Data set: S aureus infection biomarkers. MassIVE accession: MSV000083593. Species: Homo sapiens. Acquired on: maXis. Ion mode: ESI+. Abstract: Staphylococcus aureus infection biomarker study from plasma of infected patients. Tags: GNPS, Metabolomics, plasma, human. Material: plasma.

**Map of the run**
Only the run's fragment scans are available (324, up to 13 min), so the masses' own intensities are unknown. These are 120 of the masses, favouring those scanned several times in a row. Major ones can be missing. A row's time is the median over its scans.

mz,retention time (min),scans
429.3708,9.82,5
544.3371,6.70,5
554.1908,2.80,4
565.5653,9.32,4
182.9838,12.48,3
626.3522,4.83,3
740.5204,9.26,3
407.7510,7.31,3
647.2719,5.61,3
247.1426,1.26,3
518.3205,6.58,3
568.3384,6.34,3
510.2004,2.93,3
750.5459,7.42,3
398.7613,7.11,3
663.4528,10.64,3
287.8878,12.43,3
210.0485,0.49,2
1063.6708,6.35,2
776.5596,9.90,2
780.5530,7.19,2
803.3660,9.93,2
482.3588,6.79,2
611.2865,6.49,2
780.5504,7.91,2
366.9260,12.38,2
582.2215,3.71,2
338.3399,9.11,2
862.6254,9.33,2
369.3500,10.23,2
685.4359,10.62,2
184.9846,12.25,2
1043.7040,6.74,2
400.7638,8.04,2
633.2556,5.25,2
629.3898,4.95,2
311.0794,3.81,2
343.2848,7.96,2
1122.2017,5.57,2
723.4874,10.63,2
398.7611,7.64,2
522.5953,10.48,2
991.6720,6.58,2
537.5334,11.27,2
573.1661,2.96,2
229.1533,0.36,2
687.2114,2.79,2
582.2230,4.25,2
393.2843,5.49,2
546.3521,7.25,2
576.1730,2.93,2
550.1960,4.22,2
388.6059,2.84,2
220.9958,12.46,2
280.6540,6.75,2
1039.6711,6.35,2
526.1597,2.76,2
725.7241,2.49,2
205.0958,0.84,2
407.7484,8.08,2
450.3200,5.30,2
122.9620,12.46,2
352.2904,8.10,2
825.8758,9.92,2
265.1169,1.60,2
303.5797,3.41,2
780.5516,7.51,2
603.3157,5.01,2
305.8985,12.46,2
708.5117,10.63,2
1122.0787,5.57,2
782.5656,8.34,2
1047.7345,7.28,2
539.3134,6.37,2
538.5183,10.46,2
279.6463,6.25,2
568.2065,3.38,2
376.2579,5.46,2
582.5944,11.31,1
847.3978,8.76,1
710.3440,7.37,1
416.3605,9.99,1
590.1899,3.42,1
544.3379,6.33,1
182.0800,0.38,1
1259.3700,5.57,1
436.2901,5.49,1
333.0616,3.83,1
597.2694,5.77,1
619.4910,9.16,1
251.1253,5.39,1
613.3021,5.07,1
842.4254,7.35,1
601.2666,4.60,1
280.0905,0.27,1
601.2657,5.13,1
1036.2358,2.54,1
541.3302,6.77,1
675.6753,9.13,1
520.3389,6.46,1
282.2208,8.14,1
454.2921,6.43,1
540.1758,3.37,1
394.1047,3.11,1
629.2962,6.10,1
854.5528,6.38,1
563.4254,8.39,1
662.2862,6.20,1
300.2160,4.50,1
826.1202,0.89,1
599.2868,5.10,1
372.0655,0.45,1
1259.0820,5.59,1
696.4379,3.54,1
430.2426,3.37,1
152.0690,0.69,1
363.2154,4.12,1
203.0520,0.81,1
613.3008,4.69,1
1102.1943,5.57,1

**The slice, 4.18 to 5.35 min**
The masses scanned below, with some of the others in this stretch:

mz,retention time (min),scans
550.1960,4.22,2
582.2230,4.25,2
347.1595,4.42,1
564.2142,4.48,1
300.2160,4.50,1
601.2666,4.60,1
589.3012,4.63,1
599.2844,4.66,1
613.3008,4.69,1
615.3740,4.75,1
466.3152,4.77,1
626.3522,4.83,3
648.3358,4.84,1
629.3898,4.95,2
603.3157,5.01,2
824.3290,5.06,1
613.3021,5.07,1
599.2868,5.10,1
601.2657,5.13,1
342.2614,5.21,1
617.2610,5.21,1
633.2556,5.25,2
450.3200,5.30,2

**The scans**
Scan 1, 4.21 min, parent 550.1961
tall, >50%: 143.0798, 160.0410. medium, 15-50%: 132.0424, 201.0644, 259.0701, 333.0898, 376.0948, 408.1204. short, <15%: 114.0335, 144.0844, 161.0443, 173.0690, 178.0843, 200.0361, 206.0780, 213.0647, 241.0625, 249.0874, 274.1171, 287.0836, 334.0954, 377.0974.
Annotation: [M+H]+ of C24H31N5O8S; a weak lead is CCN1CCN(C(=O)NC(C(=O)NC(C(=O)OC)C2NC(C(=O)O)C(C)(C)S2)c2ccccc2)C(=O)C1=O or something close to it. (p = 0.64). Likely class: Carboxylic acids and derivatives.
Assigned peaks: 132.0424 = C8H6NO+ | 143.0798 = C6H11N2O2+ | 160.0410 = C6H10NO2S+ | 173.0690 = C10H9N2O+ | 178.0843 = C10H12NO2+ | 200.0361 = C8H10NO3S+

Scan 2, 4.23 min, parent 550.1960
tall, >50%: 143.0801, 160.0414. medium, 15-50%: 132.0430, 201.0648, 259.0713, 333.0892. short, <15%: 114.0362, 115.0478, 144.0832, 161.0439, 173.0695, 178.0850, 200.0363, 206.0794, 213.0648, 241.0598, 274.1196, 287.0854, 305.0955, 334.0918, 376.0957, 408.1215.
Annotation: [M+H]+ of C24H31N5O8S; a weak lead is CCN1CCN(C(=O)NC(C(=O)NC(C(=O)OC)C2NC(C(=O)O)C(C)(C)S2)c2ccccc2)C(=O)C1=O or something close to it. (p = 0.64).
Assigned peaks: 114.0362 = C5H8NS+ | 132.0430 = C8H6NO+ | 143.0801 = C6H11N2O2+ | 160.0414 = C6H10NO2S+ | 173.0695 = C10H9N2O+ | 178.0850 = C10H12NO2+ | 200.0363 = C8H10NO3S+ | 206.0794 = C11H12NO3+

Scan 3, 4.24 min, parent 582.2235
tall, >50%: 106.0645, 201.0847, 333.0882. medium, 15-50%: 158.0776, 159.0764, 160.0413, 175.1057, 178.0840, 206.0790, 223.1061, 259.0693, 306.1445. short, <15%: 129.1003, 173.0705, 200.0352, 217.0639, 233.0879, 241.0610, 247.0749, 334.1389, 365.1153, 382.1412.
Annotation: Best ion formula, uncertain: C25H36N5O9S+. (p = 0.69).
Assigned peaks: 106.0645 = C7H8N+ | 129.1003 = C6H13N2O+ | 160.0413 = C6H10NO2S+ | 173.0705 = C10H9N2O+ | 175.1057 = C7H15N2O3+ | 178.0840 = C10H12NO2+ | 200.0352 = C8H10NO3S+ | 201.0847 = C8H13N2O4+ | 206.0790 = C11H12NO3+ | 223.1061 = C11H15N2O3+

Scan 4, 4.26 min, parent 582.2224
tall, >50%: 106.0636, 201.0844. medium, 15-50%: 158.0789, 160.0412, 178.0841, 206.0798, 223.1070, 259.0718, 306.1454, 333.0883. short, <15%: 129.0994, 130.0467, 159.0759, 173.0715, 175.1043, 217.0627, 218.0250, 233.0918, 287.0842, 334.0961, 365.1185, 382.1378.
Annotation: Best ion formula, uncertain: C25H36N5O9S+. (p = 0.69).
Assigned peaks: 106.0636 = C7H8N+ | 159.0759 = C6H11N2O3+ | 160.0412 = C6H10NO2S+ | 178.0841 = C10H12NO2+ | 201.0844 = C8H13N2O4+ | 206.0798 = C11H12NO3+ | 223.1070 = C11H15N2O3+

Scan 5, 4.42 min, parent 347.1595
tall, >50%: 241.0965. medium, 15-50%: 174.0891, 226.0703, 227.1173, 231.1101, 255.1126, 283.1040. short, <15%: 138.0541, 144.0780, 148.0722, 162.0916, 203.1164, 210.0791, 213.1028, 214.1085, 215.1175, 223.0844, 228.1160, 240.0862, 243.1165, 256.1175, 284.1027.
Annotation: Best ion formula, uncertain: C18H23N2O5+. (p = 0.54).
Assigned peaks: 138.0541 = C7H8NO2+ | 174.0891 = C11H12NO+ | 203.1164 = C12H15N2O+ | 215.1175 = C13H15N2O+ | 226.0703 = C10H12NO5+ | 227.1173 = C14H15N2O+ | 231.1101 = C13H15N2O2+ | 240.0862 = C11H14NO5+ | 241.0965 = C14H13N2O2+ | 255.1126 = C15H15N2O2+ loss of C3H8O3 | 283.1040 = C16H15N2O3+ | 284.1027 = C17H16O4+•

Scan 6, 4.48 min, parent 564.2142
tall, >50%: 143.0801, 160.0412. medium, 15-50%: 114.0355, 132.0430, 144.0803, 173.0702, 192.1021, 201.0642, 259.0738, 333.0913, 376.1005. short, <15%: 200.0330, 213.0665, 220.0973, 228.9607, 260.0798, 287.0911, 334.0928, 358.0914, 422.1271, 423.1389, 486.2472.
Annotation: Likely formula C25H33N5O8S ([M+H]+, ion C25H34N5O8S+). (p = 0.89).
Assigned peaks: 114.0355 = C5H8NS+ | 132.0430 = C8H6NO+ | 143.0801 = C6H11N2O2+ | 144.0803 = C10H10N+ | 160.0412 = C6H10NO2S+ | 173.0702 = C10H9N2O+ | 213.0665 = C9H13N2O2S+ | 422.1271 = C17H20N5O8+
Possible structures for C25H33N5O8S [M+H]+ (probability): 0.22 CCOC(=O)C(NC(=O)C(NC(=O)N1CCN(CC)C(=O)C1=O)c1ccccc1)C1NC(C(=O)O)C(C)(C)S1 (in silico) | 0.78 something else

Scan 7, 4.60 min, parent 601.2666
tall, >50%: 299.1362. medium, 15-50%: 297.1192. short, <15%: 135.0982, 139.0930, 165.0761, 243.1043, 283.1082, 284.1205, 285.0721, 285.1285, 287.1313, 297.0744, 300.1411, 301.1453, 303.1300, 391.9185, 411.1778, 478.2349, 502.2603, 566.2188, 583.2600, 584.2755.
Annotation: Likely formula C33H36N4O7 ([M+H]+, ion C33H37N4O7+). (p = 0.86). Likely class: Tetrapyrroles and derivatives. A better scan would help confirm this.
Assigned peaks: 285.1285 = C12H19N3O5+• | 299.1362 = C17H19N2O3+ | 303.1300 = C16H19N2O4+ | 478.2349 = C32H32NO3+
Possible structures for C33H36N4O7 [M+H]+ (probability): 0.04 C=CC1=C(C)C(=Cc2[nH]c(Cc3[nH]c(C=C4NC(=O)C(C)=C4C=C)c(C)c3CCC(=O)O)c(CCC(=O)O)c2C)[NH+]([O-])C1=O | 0.03 C=CC1=C(C)C(=Cc2[nH]c(Cc3[nH]c(C4OC45NC(=O)C(C)=C5C=C)c(C)c3CCC(=O)O)c(CCC(=O)O)c2C)NC1=O | 0.03 C=CC1=C(C)C(=Cc2[nH]c(Cc3[nH]c(C=C4NC(=O)C(C)=C4C4CO4)c(C)c3CCC(=O)O)c(CCC(=O)O)c2C)NC1=O (in silico) | 0.90 something else

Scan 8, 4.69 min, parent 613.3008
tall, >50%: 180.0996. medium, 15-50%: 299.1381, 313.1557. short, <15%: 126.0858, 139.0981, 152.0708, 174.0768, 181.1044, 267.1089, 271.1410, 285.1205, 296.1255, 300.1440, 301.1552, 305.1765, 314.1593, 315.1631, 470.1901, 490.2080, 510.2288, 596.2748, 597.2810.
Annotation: Likely formula C35H40N4O6 ([M+H]+, ion C35H41N4O6+). (p = 0.82). Likely class: Tetrapyrroles and derivatives.
Assigned peaks: 180.0996 = C10H14NO2+ | 267.1089 = C16H15N2O2+ | 271.1410 = C16H19N2O2+ | 285.1205 = C16H17N2O3+ | 296.1255 = C18H18NO3+ | 299.1381 = C17H19N2O3+ | 301.1552 = C22H21O+ | 313.1557 = C23H21O+ | 470.1901 = C29H28NO5+ | 596.2748 = C35H38N3O6+ loss of NH3
Possible structures for C35H40N4O6 [M+H]+ (probability): 0.47 C=CC1=C(C)C(=Cc2[nH]c(Cc3[nH]c(C=C4NC(=O)C(C)=C4C=C)c(C)c3CCC(=O)OC)c(CCC(=O)OC)c2C)NC1=O | 0.07 C=CC1=C(C)C(=O)NC1=Cc1[nH]c(Cc2[nH]c(C=C3NC(=O)C(C)=C3C=C)c(C)c2CCC(=O)OC)c(CCC(=O)OC)c1C | 0.46 something else

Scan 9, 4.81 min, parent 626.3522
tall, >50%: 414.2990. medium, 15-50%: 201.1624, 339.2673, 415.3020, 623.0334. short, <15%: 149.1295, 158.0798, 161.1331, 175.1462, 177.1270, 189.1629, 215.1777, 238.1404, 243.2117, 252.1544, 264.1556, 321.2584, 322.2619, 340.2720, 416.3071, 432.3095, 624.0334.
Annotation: [M+H]+ of C32H51NO11; a weak lead is Glycochenodeoxycholic acid 3-glucuronide, CC(CCC(=O)NCC(=O)O)C1CCC2C3C(O)CC4CC(OC5OC(C(=O)O)C(O)C(O)C5O)CCC4(C)C3CCC12C or something close to it. (p = 0.52). Likely class: Steroids and steroid derivatives.
Assigned peaks: 158.0798 = C7H12NO3+ | 175.1462 = C13H19+ | 177.1270 = C12H17O+ | 189.1629 = C14H21+ | 201.1624 = C15H21+ | 215.1777 = C16H23+ | 238.1404 = C13H20NO3+ | 264.1556 = C15H22NO3+ | 339.2673 = C24H35O+ | 414.2990 = C26H40NO3+ | 432.3095 = C26H42NO4+
Possible structures for C32H51NO11 [M+H]+ (probability): 0.47 Glycochenodeoxycholic acid 3-glucuronide, CC(CCC(=O)NCC(=O)O)C1CCC2C3C(O)CC4CC(OC5OC(C(=O)O)C(O)C(O)C5O)CCC4(C)C3CCC12C | 0.05 CC(CCC(=O)NCC(=O)O)C1CCC2C3CCC4CC(OC5OC(C(=O)O)C(O)C(O)C5O)CCC4(C)C3CC(O)C12C (in silico) | 0.48 something else

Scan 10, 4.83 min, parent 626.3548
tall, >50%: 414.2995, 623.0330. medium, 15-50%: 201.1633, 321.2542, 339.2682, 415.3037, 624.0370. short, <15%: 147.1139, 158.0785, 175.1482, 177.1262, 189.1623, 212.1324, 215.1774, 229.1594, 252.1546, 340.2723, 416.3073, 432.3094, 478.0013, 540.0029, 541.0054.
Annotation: Likely formula C32H51NO11 ([M+H]+, ion C32H52NO11+).

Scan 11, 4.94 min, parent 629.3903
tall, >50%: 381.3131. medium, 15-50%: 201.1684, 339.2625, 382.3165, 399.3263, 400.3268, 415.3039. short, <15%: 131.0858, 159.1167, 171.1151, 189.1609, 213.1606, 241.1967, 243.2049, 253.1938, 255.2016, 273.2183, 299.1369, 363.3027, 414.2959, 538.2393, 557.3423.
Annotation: Ion formula C33H57O11+; adduct and structure open. A better scan would help confirm this.

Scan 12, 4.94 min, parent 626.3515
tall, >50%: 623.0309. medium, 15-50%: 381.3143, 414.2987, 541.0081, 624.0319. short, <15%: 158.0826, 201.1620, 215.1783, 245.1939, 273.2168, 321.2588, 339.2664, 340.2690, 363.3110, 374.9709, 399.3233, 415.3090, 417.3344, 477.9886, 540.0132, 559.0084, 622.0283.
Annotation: Best ion formula, uncertain: C32H52NO11+. Some main peaks are unassigned, so the spectrum may be mixed.

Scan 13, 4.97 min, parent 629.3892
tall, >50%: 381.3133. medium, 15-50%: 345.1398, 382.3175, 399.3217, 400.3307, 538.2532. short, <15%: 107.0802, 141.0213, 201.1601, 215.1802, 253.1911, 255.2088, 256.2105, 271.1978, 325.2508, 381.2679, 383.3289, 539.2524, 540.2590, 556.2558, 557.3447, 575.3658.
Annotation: Likely formula C33H56O11 ([M+H]+, ion C33H57O11+). Some main peaks are unassigned, so the spectrum may be mixed.

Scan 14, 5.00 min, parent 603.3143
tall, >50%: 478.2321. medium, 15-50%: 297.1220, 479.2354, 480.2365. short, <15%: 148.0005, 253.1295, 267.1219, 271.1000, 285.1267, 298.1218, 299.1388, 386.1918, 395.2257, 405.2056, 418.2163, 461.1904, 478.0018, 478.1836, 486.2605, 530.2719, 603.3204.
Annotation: Likely formula C34H42N4O6 ([M+H]+, ion C34H43N4O6+). (p = 0.84). Likely class: Tetrapyrroles and derivatives. A better scan would help confirm this.
Assigned peaks: 271.1000 = C10H15N4O5+ | 285.1267 = C21H17O+ | 297.1220 = C17H17N2O3+ | 298.1218 = C21H16NO+ | 478.1836 = C25H26N4O6+• | 486.2605 = C31H36NO4+
Possible structures for C34H42N4O6 [M+H]+ (probability): 0.15 C=CC1=C(C)C(Cc2[nH]c(C=C3N=C(CC4NC(=O)C(C)C4=CC)C(C)=C3CCC(=O)O)c(CCC(=O)OC)c2C)NC1=O | 0.85 something else

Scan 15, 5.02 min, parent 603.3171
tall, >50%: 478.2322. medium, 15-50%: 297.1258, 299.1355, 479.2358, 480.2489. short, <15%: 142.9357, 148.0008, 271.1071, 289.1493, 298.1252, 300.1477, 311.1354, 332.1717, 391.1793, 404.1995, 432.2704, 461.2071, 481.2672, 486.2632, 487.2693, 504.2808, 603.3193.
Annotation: Likely formula C34H42N4O6 ([M+H]+, ion C34H43N4O6+). (p = 0.88). Likely class: Tetrapyrroles and derivatives.
Assigned peaks: 271.1071 = C15H15N2O3+ | 289.1493 = C11H21N4O5+ | 297.1258 = C22H17O+ | 298.1252 = C14H20NO6+ | 299.1355 = C17H19N2O3+ | 311.1354 = C18H19N2O3+ | 486.2632 = C31H36NO4+ | 603.3193 = precursor
Possible structures for C34H42N4O6 [M+H]+ (probability): 0.16 C=CC1=C(C)C(Cc2[nH]c(C=C3N=C(CC4NC(=O)C(C)C4=CC)C(C)=C3CCC(=O)O)c(CCC(=O)OC)c2C)NC1=O | 0.84 something else

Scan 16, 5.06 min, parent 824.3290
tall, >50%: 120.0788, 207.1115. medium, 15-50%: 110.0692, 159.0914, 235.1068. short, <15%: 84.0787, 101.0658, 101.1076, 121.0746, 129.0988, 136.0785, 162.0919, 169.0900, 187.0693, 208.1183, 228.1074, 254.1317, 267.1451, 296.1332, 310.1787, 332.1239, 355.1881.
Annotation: Low-mass fragments fit 121.0746 C7H9N2+, 101.1076 C5H13N2+.

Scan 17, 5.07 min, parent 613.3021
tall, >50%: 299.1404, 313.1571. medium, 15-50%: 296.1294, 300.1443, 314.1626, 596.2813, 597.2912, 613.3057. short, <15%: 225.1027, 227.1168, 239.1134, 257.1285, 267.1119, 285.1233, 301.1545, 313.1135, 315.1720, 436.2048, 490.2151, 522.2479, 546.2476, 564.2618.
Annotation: Likely formula C35H40N4O6 ([M+H]+, ion C35H41N4O6+). (p = 0.77).
Assigned peaks: 227.1168 = C14H15N2O+ | 257.1285 = C20H17+ | 267.1119 = C16H15N2O2+ | 296.1294 = C21H16N2+• | 299.1404 = C22H19O+ | 313.1571 = C23H21O+ | 315.1720 = C23H23O+ | 436.2048 = C33H26N+ | 490.2151 = C29H32NO6+
Possible structures for C35H40N4O6 [M+H]+ (probability): 0.37 C=CC1=C(C)C(=Cc2[nH]c(Cc3[nH]c(C=C4NC(=O)C(C)=C4C=C)c(C)c3CCC(=O)OC)c(CCC(=O)OC)c2C)NC1=O | 0.07 C=CC1=C(C)C(=O)NC1=Cc1[nH]c(Cc2[nH]c(C=C3NC(=O)C(C)=C3C=C)c(C)c2CCC(=O)OC)c(CCC(=O)OC)c1C | 0.56 something else

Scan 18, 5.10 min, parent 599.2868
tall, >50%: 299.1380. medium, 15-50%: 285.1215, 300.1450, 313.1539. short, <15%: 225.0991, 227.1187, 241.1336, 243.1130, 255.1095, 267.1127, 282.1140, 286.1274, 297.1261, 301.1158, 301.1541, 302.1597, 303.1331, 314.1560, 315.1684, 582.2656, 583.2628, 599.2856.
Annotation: Ion formula C34H39N4O6+; adduct and structure open. (p = 0.95). Likely class: Tetrapyrroles and derivatives. A better scan would help confirm this.
Assigned peaks: 225.0991 = C14H13N2O+ | 255.1095 = C15H15N2O2+ | 282.1140 = C20H14N2+• | 285.1215 = C16H17N2O3+ | 299.1380 = C17H19N2O3+ | 301.1158 = C16H17N2O4+ | 303.1331 = C16H19N2O4+ | 315.1684 = C18H23N2O3+ | 599.2856 = precursor

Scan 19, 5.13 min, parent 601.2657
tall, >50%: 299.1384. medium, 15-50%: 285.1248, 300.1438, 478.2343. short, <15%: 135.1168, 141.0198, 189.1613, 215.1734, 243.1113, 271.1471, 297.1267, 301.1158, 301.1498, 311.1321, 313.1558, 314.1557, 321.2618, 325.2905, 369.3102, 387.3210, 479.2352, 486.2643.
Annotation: Best ion formula, uncertain: C33H37N4O7+. (p = 0.52). Likely class: Tetrapyrroles and derivatives.
Assigned peaks: 135.1168 = C10H15+ | 215.1734 = C11H23N2O2+ | 243.1113 = C14H15N2O2+ | 285.1248 = C21H17O+ | 297.1267 = C22H17O+ | 301.1158 = C16H17N2O4+ | 311.1321 = C13H19N4O5+ | 313.1558 = C23H21O+ | 478.2343 = C32H32NO3+
Possible structures for C33H36N4O7 [M+H]+ (probability): 0.06 C=CC1=C(C)C(=Cc2[nH]c(Cc3[nH]c(C=C4NC(=O)C(C)=C4C=C)c(C)c3CCC(=O)O)c(CCC(=O)O)c2C)N(O)C1=O | 0.05 C=CC1=C(C)C(=Cc2[nH]c(CC3=C(CCC(=O)O)C4(C)OC5(C=C4N3)NC(=O)C(C)=C5C=C)c(CCC(=O)O)c2C)NC1=O | 0.04 C=CC1=C(C)C(=Cc2[nH]c(Cc3[nH]c(C=C4NC(=O)C(C)=C4C=C)c(C)c3CCC(=O)O)c(CCC(=O)O)c2C)[NH+]([O-])C1=O | 0.85 something else

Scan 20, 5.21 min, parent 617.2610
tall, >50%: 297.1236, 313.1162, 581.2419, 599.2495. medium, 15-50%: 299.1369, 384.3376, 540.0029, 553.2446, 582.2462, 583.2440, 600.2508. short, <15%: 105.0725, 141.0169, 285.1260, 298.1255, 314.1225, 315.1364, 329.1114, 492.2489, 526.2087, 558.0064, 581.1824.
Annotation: Best ion formula, uncertain: C33H37N4O8+. A better scan would help confirm this. (p = 0.74).
Assigned peaks: 141.0169 = C6H5O4+ | 299.1369 = C17H19N2O3+ | 313.1162 = C17H17N2O4+ | 315.1364 = C22H19O2+ | 329.1114 = C17H17N2O5+ | 526.2087 = C31H30N2O6+• | 599.2495 = C33H35N4O7+ loss of H2O

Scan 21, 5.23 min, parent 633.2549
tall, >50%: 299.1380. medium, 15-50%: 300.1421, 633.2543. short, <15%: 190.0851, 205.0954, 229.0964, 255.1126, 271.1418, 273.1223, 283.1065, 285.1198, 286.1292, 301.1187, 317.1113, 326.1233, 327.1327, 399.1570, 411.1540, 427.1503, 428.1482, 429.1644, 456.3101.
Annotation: Best ion formula, uncertain: C33H37N4O9+. (p = 0.66).
Assigned peaks: 190.0851 = C11H12NO2+ | 205.0954 = C11H13N2O2+ | 255.1126 = C15H15N2O2+ | 271.1418 = C16H19N2O2+ | 299.1380 = C17H19N2O3+ | 301.1187 = C21H17O2+ | 317.1113 = C16H17N2O5+ | 327.1327 = C18H19N2O4+ | 427.1503 = C27H23O5+ | 633.2543 = precursor

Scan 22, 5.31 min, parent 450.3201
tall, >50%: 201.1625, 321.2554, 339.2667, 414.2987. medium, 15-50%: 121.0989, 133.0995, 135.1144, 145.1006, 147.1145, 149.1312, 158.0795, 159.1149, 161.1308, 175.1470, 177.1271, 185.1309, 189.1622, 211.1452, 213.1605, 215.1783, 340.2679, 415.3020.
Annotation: Likely Glycoursodeoxycholic acid, CC(CCC(=O)NCC(=O)O)C1CCC2C3C(O)CC4CC(O)CCC4(C)C3CCC12C (C26H43NO5, [M+H]+). (p = 0.84).
Assigned peaks: 133.0995 = C10H13+ | 145.1006 = C11H13+ | 147.1145 = C11H15+ | 149.1312 = C11H17+ | 158.0795 = C7H12NO3+ (piece *C(C)CCC(=O)NCC(=O)O) | 159.1149 = C12H15+ | 161.1308 = C12H17+ | 175.1470 = C13H19+ | 177.1271 = C12H17O+ | 185.1309 = C14H17+ | 189.1622 = C14H21+ | 201.1625 = C15H21+ | 211.1452 = C16H19+ | 213.1605 = C16H21+ | 215.1783 = C16H23+ | 321.2554 = C24H33+ | 339.2667 = C24H35O+ | 414.2987 = C26H40NO3+ loss of 2 H2O
Possible structures for C26H43NO5 [M+H]+ (probability): 0.84 Glycoursodeoxycholic acid, CC(CCC(=O)NCC(=O)O)C1CCC2C3C(O)CC4CC(O)CCC4(C)C3CCC12C | 0.03 glycodeoxycholic acid, CC(CCC(=O)NCC(=O)O)C1CCC2C3CCC4CC(O)CCC4(C)C3CC(O)C12C | 0.13 something else

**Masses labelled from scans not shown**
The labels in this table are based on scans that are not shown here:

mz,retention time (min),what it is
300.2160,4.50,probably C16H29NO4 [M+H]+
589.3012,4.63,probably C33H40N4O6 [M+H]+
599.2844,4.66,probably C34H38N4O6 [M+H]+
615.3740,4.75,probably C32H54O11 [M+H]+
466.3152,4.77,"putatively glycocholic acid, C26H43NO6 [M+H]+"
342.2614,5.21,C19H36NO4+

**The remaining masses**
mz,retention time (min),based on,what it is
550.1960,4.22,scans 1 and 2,"tentatively CCN1CCN(C(=O)NC(C(=O)NC(C(=O)OC)C2NC(C(=O)O)C(C)(C)S2)c2ccccc2)C(=O)C1=O or an isomer, C24H31N5O8S [M+H]+"
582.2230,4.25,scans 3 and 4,tentatively C25H36N5O9S+
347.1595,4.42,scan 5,tentatively C18H23N2O5+
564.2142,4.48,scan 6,probably C25H33N5O8S [M+H]+
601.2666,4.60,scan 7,probably C33H36N4O7 [M+H]+
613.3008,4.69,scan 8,probably C35H40N4O6 [M+H]+
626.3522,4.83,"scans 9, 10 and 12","tentatively Glycochenodeoxycholic acid 3-glucuronide or an isomer, C32H51NO11 [M+H]+"
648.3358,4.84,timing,probably [M+Na]+ of the molecule that gives 626.3522 (tentatively Glycochenodeoxycholic acid 3-glucuronide or an isomer)
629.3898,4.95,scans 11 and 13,probably C33H56O11 [M+H]+ (the spectrum may be mixed)
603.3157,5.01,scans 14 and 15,probably C34H42N4O6 [M+H]+
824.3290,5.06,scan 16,no label
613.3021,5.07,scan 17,probably C35H40N4O6 [M+H]+
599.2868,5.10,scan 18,probably C34H39N4O6+
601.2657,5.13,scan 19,tentatively C33H37N4O7+
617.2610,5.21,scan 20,tentatively C33H37N4O8+
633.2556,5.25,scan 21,tentatively C33H37N4O9+
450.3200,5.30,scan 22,"likely Glycoursodeoxycholic acid, C26H43NO5 [M+H]+"

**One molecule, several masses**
- At 4.83 min, 2 masses probably come from one molecule, tentatively Glycochenodeoxycholic acid 3-glucuronide or an isomer (C32H51NO11): 626.3522 [M+H]+ and 648.3358 [M+Na]+.